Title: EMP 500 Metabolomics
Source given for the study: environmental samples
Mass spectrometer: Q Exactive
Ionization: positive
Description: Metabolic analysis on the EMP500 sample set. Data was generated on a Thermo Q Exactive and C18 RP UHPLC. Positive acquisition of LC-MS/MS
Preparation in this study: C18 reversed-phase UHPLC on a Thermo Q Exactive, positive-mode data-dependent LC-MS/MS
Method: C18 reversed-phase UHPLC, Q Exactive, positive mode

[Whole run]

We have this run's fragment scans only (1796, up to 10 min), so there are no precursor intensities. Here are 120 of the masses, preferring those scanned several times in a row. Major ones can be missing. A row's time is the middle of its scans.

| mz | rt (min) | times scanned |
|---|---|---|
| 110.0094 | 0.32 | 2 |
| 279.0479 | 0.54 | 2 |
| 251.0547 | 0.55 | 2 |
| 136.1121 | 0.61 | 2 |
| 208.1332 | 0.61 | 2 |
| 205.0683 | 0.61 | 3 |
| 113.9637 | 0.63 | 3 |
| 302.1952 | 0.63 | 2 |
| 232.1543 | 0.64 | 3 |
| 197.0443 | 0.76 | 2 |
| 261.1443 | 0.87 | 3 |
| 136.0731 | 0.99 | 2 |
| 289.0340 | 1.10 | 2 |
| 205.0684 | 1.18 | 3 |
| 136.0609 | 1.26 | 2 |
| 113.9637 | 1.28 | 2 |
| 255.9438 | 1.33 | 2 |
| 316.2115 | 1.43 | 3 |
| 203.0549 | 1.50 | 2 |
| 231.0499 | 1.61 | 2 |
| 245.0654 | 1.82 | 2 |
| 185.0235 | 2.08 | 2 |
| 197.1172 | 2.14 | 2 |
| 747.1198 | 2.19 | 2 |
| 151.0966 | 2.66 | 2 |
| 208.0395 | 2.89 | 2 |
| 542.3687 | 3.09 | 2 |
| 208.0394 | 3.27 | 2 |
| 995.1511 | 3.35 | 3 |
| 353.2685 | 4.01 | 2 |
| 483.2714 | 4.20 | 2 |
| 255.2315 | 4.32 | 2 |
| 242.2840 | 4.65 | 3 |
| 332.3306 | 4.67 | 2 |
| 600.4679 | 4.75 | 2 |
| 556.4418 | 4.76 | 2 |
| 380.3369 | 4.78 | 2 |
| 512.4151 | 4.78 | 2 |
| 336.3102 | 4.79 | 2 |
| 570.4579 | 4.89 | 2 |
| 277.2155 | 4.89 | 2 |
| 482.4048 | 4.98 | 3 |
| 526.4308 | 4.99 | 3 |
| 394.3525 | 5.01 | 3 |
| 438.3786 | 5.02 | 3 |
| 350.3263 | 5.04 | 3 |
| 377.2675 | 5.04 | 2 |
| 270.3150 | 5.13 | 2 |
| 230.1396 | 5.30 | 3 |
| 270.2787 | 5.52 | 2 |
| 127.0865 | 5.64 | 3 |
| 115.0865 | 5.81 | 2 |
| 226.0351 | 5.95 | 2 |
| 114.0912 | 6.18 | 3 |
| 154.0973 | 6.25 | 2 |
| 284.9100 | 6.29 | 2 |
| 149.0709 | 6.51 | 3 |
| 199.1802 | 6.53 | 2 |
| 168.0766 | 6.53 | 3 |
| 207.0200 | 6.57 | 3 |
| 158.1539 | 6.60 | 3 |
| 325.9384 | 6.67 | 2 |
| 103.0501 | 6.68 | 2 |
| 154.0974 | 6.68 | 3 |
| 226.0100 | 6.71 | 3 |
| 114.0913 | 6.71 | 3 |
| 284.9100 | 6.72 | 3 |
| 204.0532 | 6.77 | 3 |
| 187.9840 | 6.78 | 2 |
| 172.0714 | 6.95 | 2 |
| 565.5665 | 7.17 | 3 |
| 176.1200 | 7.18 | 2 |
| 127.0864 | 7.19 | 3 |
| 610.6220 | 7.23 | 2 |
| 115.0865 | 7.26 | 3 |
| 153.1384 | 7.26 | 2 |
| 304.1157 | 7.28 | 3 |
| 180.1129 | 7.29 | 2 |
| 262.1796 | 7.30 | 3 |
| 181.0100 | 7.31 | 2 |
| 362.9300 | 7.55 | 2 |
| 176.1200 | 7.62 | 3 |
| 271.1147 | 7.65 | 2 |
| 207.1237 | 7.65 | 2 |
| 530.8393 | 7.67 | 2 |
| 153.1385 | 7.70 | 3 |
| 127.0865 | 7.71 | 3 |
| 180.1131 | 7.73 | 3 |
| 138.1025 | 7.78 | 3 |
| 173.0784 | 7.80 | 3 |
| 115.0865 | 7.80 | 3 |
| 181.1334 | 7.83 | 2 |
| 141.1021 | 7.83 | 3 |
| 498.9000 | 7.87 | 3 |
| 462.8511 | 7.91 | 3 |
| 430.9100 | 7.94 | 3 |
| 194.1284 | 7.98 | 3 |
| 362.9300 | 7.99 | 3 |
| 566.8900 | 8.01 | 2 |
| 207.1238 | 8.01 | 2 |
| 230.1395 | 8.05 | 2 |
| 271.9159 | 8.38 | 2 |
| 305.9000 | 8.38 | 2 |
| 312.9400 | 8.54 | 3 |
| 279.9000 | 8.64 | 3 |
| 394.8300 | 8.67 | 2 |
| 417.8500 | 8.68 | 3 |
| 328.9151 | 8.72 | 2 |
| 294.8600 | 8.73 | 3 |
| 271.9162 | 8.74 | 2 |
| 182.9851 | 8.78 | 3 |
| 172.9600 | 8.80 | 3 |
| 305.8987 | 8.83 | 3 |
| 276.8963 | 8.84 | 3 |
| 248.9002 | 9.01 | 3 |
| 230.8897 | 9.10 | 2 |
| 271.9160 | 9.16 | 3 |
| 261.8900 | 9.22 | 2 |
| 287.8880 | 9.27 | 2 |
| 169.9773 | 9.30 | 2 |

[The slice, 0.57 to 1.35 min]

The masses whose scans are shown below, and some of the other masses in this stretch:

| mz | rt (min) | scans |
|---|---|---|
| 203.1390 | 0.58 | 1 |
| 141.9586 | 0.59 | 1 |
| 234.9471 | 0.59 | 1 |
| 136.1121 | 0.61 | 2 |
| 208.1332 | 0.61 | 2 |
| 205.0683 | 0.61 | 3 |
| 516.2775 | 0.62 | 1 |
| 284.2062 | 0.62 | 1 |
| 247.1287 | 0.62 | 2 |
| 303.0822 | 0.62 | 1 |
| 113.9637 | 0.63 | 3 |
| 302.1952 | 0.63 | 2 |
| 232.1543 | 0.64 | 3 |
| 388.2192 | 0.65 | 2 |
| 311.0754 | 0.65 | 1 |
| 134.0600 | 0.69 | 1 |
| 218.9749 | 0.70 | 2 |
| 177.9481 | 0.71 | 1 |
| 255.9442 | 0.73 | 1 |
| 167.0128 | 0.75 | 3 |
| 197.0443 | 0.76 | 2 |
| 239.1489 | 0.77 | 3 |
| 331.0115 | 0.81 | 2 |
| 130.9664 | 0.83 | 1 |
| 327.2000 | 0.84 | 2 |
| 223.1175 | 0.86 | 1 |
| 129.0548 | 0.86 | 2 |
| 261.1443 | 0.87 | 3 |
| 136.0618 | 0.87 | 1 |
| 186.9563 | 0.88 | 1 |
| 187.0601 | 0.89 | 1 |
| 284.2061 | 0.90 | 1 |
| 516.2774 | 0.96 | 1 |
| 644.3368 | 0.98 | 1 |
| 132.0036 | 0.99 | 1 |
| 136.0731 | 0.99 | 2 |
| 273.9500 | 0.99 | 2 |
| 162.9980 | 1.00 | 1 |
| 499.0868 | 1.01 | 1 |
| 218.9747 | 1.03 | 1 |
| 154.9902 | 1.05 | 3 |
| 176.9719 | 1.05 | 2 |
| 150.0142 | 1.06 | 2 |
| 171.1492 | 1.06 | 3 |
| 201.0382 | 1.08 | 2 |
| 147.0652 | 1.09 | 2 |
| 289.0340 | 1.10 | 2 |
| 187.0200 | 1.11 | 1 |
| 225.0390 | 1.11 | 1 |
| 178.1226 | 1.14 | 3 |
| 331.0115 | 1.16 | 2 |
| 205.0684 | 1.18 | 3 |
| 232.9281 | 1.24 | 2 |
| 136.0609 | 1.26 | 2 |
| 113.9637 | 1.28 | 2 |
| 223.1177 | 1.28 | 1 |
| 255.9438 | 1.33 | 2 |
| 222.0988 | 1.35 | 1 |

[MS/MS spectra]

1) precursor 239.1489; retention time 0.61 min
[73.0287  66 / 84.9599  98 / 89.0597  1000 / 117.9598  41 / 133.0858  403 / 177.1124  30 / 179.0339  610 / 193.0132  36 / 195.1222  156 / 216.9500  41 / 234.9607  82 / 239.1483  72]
The ion is C10H23O6+. Possibly formed in the source. Confidence 0.97.
Assigned peaks:
239.1483: C10H23O6+ precursor
195.1222: C8H19O5+ (loss of C2H4O)
133.0858: C6H13O3+ (loss of C4H10O3)
89.0597: C4H9O2+ (loss of C6H14O4)
73.0287: C3H5O2+

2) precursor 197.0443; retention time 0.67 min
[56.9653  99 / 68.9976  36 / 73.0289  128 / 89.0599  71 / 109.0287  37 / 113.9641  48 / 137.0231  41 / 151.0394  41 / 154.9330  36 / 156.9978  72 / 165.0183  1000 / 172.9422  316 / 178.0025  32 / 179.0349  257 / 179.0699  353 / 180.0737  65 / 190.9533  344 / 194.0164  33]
The ion is C9H9O5+. Confidence 0.94.
Assigned peaks:
179.0349: C9H7O4+ (loss of H2O)
165.0183: C8H5O4+ (loss of CH4O)
151.0394: C8H7O3+ (loss of CH2O2)
137.0231: C7H5O3+ (loss of C2H4O2)
73.0289: C3H5O2+ (loss of C6H4O3)

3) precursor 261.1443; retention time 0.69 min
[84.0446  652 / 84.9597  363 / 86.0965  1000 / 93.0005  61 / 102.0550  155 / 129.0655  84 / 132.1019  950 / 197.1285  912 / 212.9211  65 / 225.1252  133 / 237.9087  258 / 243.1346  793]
Ion C11H21N2O5+, likely [M+H]+ of C11H20N2O5; structure open. Confidence 0.96.
Assigned peaks:
243.1346: C11H19N2O4+ (loss of H2O)
197.1285: C10H17N2O2+ (loss of CH2O2 + H2O)
132.1019: C6H14NO2+ (loss of C5H7NO3)
129.0655: C5H9N2O2+ (loss of C6H12O3)
102.0550: C4H8NO2+ (loss of C7H13NO3)
86.0965: C5H12N+ (loss of C6H9NO5)
84.0446: C4H6NO+ (loss of C7H15NO4)
Chance of each structure for C11H20N2O5 [M+H]+:
Glu-Leu, CC(C)CC(NC(=O)C(N)CCC(=O)O)C(=O)O 50%
glutamylisoleucine, CCC(C)C(NC(=O)C(N)CCC(=O)O)C(=O)O 4%
other 46%

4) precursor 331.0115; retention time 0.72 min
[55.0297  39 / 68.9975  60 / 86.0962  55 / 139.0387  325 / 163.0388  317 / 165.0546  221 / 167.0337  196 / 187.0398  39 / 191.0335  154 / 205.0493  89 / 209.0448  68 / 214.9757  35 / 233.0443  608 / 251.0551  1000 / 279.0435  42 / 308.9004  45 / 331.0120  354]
The ion is C12H11O9S+. Confidence 1.00.
Assigned peaks:
331.0120: C12H11O9S+ precursor
251.0551: C12H11O6+ (loss of SO3)
233.0443: C12H9O5+ (loss of H2O4S)
209.0448: C10H9O5+ (loss of C2H2O4S)
205.0493: C11H9O4+ (loss of CH2O5S)
191.0335: C10H7O4+ (loss of C2H4O5S)
167.0337: C8H7O4+ (loss of C4H4O5S)
165.0546: C9H9O3+ (loss of C3H2O6S)
163.0388: C9H7O3+ (loss of C3H4O6S)
139.0387: C7H7O3+ (loss of C5H4O6S)
68.9975: C3HO2+

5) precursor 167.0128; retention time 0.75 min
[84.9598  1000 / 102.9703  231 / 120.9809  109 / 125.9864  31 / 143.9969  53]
Reads as inorganic or metal-containing ion. Confidence 0.80.

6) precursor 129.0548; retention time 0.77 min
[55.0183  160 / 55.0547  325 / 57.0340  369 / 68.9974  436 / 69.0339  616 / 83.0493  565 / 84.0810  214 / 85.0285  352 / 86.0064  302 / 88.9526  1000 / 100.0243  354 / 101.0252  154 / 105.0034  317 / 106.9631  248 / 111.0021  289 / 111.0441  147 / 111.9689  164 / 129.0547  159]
Neutral losses: H2O to 111.0441, CH2O2 to 83.0493, C2H4O2 to 69.0339, C2H2O3 to 55.0547. Low-mass fragments fit 85.0285 C4H5O2+, 83.0493 C5H7O+, 69.0339 C4H5O+, 57.0340 C3H5O+, 55.0547 C4H7+, 55.0183 C3H3O+.

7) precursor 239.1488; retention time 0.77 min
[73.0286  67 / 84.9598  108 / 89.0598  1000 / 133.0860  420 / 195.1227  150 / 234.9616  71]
[M+H]+ of C10H22O6; probably pentaethylene glycol, OCCOCCOCCOCCOCCO or a near isomer. Confidence 0.83.
Assigned peaks:
195.1227: C8H19O5+ (loss of C2H4O)
133.0860: C6H13O3+ (loss of C4H10O3)
89.0598: C4H9O2+ (loss of C6H14O4)
73.0286: C3H5O2+
Chance of each structure for C10H22O6 [M+H]+:
pentaethylene glycol, OCCOCCOCCOCCOCCO 44%
other 56%

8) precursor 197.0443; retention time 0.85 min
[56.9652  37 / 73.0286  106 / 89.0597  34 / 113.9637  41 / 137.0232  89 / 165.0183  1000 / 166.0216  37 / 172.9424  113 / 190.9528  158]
Ion C9H9O5+, likely [M+H]+ of C9H8O5; structure open. Confidence 0.71.
Assigned peaks:
165.0183: C8H5O4+ (loss of CH4O)
137.0232: C7H5O3+ (loss of C2H4O2)
73.0286: C3H5O2+ (loss of C6H4O3)

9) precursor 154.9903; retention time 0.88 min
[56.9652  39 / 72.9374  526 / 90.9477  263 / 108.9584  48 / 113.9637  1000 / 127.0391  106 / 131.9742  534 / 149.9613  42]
Reads as inorganic or metal-containing ion. Confidence 0.80.

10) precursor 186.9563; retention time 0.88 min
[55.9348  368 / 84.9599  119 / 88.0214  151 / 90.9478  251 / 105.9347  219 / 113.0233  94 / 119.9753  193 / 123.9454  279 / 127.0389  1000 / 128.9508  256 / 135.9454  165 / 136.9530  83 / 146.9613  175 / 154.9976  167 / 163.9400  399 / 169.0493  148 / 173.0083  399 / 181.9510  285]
Reads as inorganic or metal-containing ion. Confidence 0.80.

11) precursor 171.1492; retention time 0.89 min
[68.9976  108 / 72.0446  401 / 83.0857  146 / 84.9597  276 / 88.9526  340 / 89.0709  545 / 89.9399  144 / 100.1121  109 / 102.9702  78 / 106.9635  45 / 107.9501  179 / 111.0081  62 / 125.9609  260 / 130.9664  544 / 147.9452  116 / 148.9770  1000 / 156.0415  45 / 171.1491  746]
Tentative composition C9H19N2O+. Some main peaks are unassigned, so the spectrum may be mixed.

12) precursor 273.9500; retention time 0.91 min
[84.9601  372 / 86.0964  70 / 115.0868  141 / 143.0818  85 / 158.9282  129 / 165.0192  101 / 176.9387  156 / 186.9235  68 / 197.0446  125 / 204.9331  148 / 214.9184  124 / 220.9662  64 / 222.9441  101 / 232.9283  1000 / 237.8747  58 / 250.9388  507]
Reads as inorganic or metal-containing ion. Confidence 0.80.

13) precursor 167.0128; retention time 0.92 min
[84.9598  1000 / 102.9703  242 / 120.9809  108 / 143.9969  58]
Reads as inorganic or metal-containing ion. Confidence 0.80.

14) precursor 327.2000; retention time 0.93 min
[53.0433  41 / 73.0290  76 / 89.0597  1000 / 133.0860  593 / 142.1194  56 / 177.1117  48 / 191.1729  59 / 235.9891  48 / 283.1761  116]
[M+H]+ of C14H30O8, probably heptaethylene glycol, OCCOCCOCCOCCOCCOCCOCCO. Confidence 0.73.
Assigned peaks:
283.1761: C12H27O7+ (loss of C2H4O)
177.1117: C8H17O4+ (*CCOCCOCCOCCO)
133.0860: C6H13O3+ (*CCOCCOCCO)
89.0597: C4H9O2+ (*CCOCCO)
73.0290: C3H5O2+
Chance of each structure for C14H30O8 [M+H]+:
heptaethylene glycol, OCCOCCOCCOCCOCCOCCOCCO 73%
other 27%

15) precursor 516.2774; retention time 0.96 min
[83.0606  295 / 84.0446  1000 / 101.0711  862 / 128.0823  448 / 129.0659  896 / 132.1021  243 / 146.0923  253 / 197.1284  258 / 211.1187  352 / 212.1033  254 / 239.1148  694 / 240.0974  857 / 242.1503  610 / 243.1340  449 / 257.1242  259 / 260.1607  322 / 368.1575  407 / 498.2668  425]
Ion C21H38N7O8+, likely [M+H]+ of C21H37N7O8; structure open. Confidence 0.97.
Assigned peaks:
498.2668: C21H36N7O7+ (loss of H2O)
368.1575: C15H22N5O6+ (loss of C6H16N2O2)
242.1503: C11H20N3O3+
240.0974: C10H14N3O4+
239.1148: C10H15N4O3+
212.1033: C9H14N3O3+
197.1284: C10H17N2O2+
146.0923: C5H12N3O2+
132.1021: C6H14NO2+
129.0659: C5H9N2O2+
128.0823: C5H10N3O+
101.0711: C4H9N2O+
84.0446: C4H6NO+
83.0606: C4H7N2+
Chance of each structure for C21H37N7O8 [M+H]+:
CC(C)CC(NC(=O)C(CCC(N)=O)NC(=O)C(CCC(N)=O)NC(=O)C(N)CCC(N)=O)C(=O)O (in silico) 7%
CCC(C)C(NC(=O)C(CCC(N)=O)NC(=O)C(CCC(N)=O)NC(=O)C(N)CCC(N)=O)C(=O)O (in silico) 5%
other 88%

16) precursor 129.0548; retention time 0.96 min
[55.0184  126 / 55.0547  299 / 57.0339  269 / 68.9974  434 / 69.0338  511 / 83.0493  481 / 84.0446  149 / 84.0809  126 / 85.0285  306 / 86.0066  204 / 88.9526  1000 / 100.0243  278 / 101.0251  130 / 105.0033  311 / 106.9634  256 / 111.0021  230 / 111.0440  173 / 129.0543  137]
Neutral losses: H2O to 111.0440, CH2O2 to 83.0493, C2H4O2 to 69.0338, C2H2O3 to 55.0547. Low-mass fragments fit 85.0285 C4H5O2+, 84.0446 C4H6NO+, 83.0493 C5H7O+, 69.0338 C4H5O+, 57.0339 C3H5O+, 55.0547 C4H7+, 55.0184 C3H3O+.

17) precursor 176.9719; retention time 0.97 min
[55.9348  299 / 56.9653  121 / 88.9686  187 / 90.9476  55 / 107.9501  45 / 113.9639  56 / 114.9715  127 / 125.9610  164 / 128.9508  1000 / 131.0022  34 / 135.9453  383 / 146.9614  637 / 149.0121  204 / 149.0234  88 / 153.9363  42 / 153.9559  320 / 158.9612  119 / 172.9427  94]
Reads as inorganic or metal-containing ion. Confidence 0.80.

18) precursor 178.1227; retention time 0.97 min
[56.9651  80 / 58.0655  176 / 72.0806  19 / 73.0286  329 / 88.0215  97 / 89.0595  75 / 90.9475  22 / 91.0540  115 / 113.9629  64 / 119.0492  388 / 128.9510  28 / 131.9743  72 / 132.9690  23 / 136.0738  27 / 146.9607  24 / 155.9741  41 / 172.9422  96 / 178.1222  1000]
The ion is C11H16NO+.

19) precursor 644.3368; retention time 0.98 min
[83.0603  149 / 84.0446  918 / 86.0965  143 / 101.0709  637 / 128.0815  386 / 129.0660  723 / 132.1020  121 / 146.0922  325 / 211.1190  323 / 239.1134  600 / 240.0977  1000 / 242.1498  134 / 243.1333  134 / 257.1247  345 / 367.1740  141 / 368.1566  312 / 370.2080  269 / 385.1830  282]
Ion C26H46N9O10+, likely [M+H]+ of C26H45N9O10; structure open. Confidence 0.96.
Assigned peaks:
243.1333: C11H19N2O4+
242.1498: C11H20N3O3+
240.0977: C10H14N3O4+
211.1190: C9H15N4O2+
146.0922: C5H12N3O2+
132.1020: C6H14NO2+
129.0660: C5H9N2O2+
128.0815: C5H10N3O+
101.0709: C4H9N2O+
86.0965: C5H12N+
84.0446: C4H6NO+
83.0603: C4H7N2+
Chance of each structure for C26H45N9O10 [M+H]+:
CC(C)CC(NC(=O)C(CCC(N)=O)NC(=O)C(CCC(N)=O)NC(=O)C(CCC(N)=O)NC(=O)C(N)CCC(N)=O)C(=O)O (in silico) 19%
other 81%

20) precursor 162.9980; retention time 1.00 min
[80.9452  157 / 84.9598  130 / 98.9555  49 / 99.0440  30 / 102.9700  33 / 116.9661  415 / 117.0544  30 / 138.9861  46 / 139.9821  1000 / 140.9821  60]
Reads as inorganic or metal-containing ion. Confidence 0.80.

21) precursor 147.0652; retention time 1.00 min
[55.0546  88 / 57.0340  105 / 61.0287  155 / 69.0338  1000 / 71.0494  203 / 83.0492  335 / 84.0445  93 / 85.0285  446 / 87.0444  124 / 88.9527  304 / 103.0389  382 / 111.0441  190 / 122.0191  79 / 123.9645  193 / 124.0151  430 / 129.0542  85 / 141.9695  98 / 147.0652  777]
The ion is C6H11O4+. Confidence 1.00.
Assigned peaks:
147.0652: C6H11O4+ precursor
129.0542: C6H9O3+ (loss of H2O)
111.0441: C6H7O2+ (loss of 2 H2O)
103.0389: C4H7O3+ (loss of C2H4O)
87.0444: C4H7O2+ (loss of C2H4O2)
85.0285: C4H5O2+ (loss of C2H6O2)
83.0492: C5H7O+ (loss of CH2O2 + H2O)
71.0494: C4H7O+ (loss of C2H4O3)
69.0338: C4H5O+ (loss of C2H6O3)
61.0287: C2H5O2+ (loss of C4H6O2)
57.0340: C3H5O+ (loss of C3H6O3)
55.0546: C4H7+ (loss of C2H4O4)

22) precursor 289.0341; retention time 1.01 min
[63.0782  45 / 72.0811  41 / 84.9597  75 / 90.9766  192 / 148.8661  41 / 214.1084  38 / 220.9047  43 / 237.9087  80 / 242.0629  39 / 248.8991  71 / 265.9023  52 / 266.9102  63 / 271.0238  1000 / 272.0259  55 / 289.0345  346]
Ion C14H9O7+, likely [M+H]+ of C14H8O7; structure open. Confidence 0.81.

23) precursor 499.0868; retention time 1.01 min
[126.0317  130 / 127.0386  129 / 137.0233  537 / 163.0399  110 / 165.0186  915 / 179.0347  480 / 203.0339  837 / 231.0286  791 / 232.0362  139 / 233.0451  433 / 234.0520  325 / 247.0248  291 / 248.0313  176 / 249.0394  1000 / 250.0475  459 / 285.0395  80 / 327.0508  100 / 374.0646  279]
[M+H]+ of C24H18O12; a weak lead is Oc1cc(O)c(Oc2cc(O)cc(O)c2Oc2cc(O)c(-c3c(O)cc(O)cc3O)c(O)c2)c(O)c1 or something close to it. Confidence 0.52.
Assigned peaks:
374.0646: C18H14O9+•
327.0508: C17H11O7+ (loss of C7H8O5)
285.0395: C15H9O6+
250.0475: C12H10O6+•
249.0394: C12H9O6+
248.0313: C12H8O6+•
247.0248: C12H7O6+
234.0520: C12H10O5+•
233.0451: C12H9O5+
232.0362: C12H8O5+•
231.0286: C12H7O5+
203.0339: C11H7O4+
179.0347: C9H7O4+
165.0186: C8H5O4+
163.0399: C9H7O3+
137.0233: C7H5O3+
127.0386: C6H7O3+
126.0317: C6H6O3+•

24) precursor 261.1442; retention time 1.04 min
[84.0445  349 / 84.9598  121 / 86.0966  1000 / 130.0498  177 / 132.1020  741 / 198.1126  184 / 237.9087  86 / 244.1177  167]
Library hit: gamma-Glutamylleucine; C11H20N2O5; [M+H]+; CC(C)CC(N=C(O)CCC(N)C(=O)O)C(=O)O. Stereochemistry is not determined.
Assigned peaks:
244.1177: C11H18NO5+ (loss of NH3)
198.1126: C10H16NO3+ (loss of CH5NO2)
132.1020: C6H14NO2+ (loss of C5H7NO3)
130.0498: C5H8NO3+ (loss of C6H13NO2)
86.0966: C5H12N+ (loss of C6H9NO5)
84.0445: C4H6NO+ (loss of C7H15NO4)

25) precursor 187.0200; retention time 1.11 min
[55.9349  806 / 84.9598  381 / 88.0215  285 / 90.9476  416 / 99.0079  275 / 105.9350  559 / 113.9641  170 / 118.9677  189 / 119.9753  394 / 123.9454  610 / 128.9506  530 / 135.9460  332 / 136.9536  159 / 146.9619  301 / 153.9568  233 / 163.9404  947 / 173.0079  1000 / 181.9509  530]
Reads as inorganic or metal-containing ion. Confidence 0.65.

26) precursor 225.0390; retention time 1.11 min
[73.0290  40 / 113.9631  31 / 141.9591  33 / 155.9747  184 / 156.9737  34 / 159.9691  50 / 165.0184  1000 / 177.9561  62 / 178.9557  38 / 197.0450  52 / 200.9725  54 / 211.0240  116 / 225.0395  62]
Tentative composition C10H9O6+. Another ion of the same compound would help confirm this. Confidence 0.63.
Assigned peaks:
225.0395: C10H9O6+ precursor
211.0240: C9H7O6+ (loss of CH2)
197.0450: C9H9O5+ (loss of CO)
165.0184: C8H5O4+ (loss of C2H4O2)
73.0290: C3H5O2+ (loss of C7H4O4)

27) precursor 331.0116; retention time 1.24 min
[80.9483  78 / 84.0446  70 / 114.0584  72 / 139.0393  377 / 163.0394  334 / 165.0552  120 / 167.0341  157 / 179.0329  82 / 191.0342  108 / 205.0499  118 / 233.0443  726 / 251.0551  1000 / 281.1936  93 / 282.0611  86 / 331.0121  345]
Ion C12H11O9S+, likely [M+H]+ of C12H10O9S; structure open. Confidence 0.97.
Assigned peaks:
331.0121: C12H11O9S+ precursor
251.0551: C12H11O6+ (loss of SO3)
233.0443: C12H9O5+ (loss of H2O4S)
205.0499: C11H9O4+ (loss of CH2O5S)
191.0342: C10H7O4+ (loss of C2H4O5S)
167.0341: C8H7O4+ (loss of C4H4O5S)
165.0552: C9H9O3+ (loss of C3H2O6S)
163.0394: C9H7O3+ (loss of C3H4O6S)
139.0393: C7H7O3+ (loss of C5H4O6S)
Chance of each structure for C12H10O9S [M+H]+:
O=S(=O)(O)Oc1cc(O)c(-c2c(O)cc(O)cc2O)c(O)c1 41%
O=S(=O)(O)Oc1cc(O)cc(O)c1-c1c(O)cc(O)cc1O (in silico) 8%
other 51%

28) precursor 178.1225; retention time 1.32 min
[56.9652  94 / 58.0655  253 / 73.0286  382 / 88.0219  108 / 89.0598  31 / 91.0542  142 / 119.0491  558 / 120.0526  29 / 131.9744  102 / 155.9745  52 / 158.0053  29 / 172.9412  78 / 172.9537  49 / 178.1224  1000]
The ion is C11H16NO+. Confidence 1.00.
Assigned peaks:
178.1224: C11H16NO+ precursor
119.0491: C8H7O+ (loss of C3H9N)
91.0542: C7H7+ (loss of C4H9NO)
58.0655: C3H8N+ (loss of C8H8O)
Chance of each structure for C11H16NO [M]+:
trimethyl(phenacyl)azanium, C[N+](C)(C)CC(=O)c1ccccc1 40%
(2-formylphenyl)methyl-trimethylazanium, C[N+](C)(C)Cc1ccccc1C=O 14%
(3-formylphenyl)methyl-trimethylazanium, C[N+](C)(C)Cc1cccc(C=O)c1 10%
(4-formylphenyl)methyl-trimethylazanium, C[N+](C)(C)Cc1ccc(C=O)cc1 3%
other 33%

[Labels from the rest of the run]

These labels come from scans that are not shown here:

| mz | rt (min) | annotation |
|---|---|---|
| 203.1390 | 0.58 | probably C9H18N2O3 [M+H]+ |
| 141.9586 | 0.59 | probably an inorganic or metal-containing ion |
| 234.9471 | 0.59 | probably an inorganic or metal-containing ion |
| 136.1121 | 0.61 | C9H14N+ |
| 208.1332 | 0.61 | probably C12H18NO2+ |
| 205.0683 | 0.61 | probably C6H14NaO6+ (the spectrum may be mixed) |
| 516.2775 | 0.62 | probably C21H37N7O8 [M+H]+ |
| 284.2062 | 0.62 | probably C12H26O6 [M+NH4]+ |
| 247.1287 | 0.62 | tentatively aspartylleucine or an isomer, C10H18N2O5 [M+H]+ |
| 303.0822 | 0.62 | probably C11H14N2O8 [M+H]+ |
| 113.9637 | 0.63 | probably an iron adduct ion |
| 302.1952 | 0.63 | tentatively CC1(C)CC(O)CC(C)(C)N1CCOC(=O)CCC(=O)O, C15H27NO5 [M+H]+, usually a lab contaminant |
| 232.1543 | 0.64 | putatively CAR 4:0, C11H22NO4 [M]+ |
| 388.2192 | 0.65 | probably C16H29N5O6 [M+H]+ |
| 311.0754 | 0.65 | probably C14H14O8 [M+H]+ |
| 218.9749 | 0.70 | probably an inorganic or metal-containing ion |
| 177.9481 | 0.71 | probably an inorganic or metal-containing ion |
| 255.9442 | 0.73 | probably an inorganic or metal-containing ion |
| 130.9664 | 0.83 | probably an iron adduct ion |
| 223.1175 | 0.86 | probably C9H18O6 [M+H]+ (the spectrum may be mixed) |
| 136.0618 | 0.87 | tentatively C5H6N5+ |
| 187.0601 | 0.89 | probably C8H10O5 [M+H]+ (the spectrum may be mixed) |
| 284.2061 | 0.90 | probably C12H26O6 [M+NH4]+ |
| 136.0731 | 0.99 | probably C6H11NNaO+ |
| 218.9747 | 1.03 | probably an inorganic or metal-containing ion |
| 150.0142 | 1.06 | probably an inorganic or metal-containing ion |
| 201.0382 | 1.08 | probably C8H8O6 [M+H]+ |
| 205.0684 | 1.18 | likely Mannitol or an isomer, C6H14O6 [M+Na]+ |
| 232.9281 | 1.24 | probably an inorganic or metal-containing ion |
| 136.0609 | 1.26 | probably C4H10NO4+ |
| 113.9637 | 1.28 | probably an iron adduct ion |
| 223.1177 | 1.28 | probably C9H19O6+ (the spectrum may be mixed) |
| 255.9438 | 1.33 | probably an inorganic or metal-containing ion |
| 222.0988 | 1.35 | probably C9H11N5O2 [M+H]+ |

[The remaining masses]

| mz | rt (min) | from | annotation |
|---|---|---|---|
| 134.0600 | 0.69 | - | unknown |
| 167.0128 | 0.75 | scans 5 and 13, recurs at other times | probably an inorganic or metal-containing ion (perhaps background, or a peak's tail) |
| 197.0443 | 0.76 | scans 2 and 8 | probably C9H8O5 [M+H]+ |
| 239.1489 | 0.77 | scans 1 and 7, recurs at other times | likely pentaethylene glycol or an isomer, C10H22O6 [M+H]+, usually a lab contaminant (perhaps background, or a peak's tail) |
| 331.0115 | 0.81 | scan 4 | C12H11O9S+ |
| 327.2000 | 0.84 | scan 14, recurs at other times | likely heptaethylene glycol, C14H30O8 [M+H]+, usually a lab contaminant (perhaps background, or a peak's tail) |
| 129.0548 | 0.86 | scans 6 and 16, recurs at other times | unknown (perhaps background, or a peak's tail) |
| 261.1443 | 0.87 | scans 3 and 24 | putatively gamma-Glutamylleucine or an isomer, C11H20N2O5 [M+H]+ |
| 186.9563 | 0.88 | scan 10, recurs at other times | probably an inorganic or metal-containing ion (perhaps background, or a peak's tail) |
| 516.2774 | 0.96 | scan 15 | probably C21H37N7O8 [M+H]+ |
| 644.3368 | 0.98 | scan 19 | probably C26H45N9O10 [M+H]+ |
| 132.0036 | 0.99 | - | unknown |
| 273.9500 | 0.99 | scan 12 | probably an inorganic or metal-containing ion |
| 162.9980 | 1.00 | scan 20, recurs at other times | probably an inorganic or metal-containing ion (perhaps background, or a peak's tail) |
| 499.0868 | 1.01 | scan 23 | tentatively Oc1cc(O)c(Oc2cc(O)cc(O)c2Oc2cc(O)c(-c3c(O)cc(O)cc3O)c(O)c2)c(O)c1 or an isomer, C24H18O12 [M+H]+ |
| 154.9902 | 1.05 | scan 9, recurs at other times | probably an inorganic or metal-containing ion (perhaps background, or a peak's tail) |
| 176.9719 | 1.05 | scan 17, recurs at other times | probably an inorganic or metal-containing ion (perhaps background, or a peak's tail) |
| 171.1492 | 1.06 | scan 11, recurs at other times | tentatively C9H19N2O+ (the spectrum may be mixed) (perhaps background, or a peak's tail) |
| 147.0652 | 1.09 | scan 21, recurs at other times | C6H11O4+ (perhaps background, or a peak's tail) |
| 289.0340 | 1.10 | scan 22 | probably C14H8O7 [M+H]+ |
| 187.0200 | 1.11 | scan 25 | probably an inorganic or metal-containing ion |
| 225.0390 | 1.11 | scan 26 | tentatively C10H9O6+ |
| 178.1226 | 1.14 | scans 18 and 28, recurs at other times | probably C11H16NO+ (perhaps background, or a peak's tail) |
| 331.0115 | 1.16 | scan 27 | probably C12H10O9S [M+H]+ |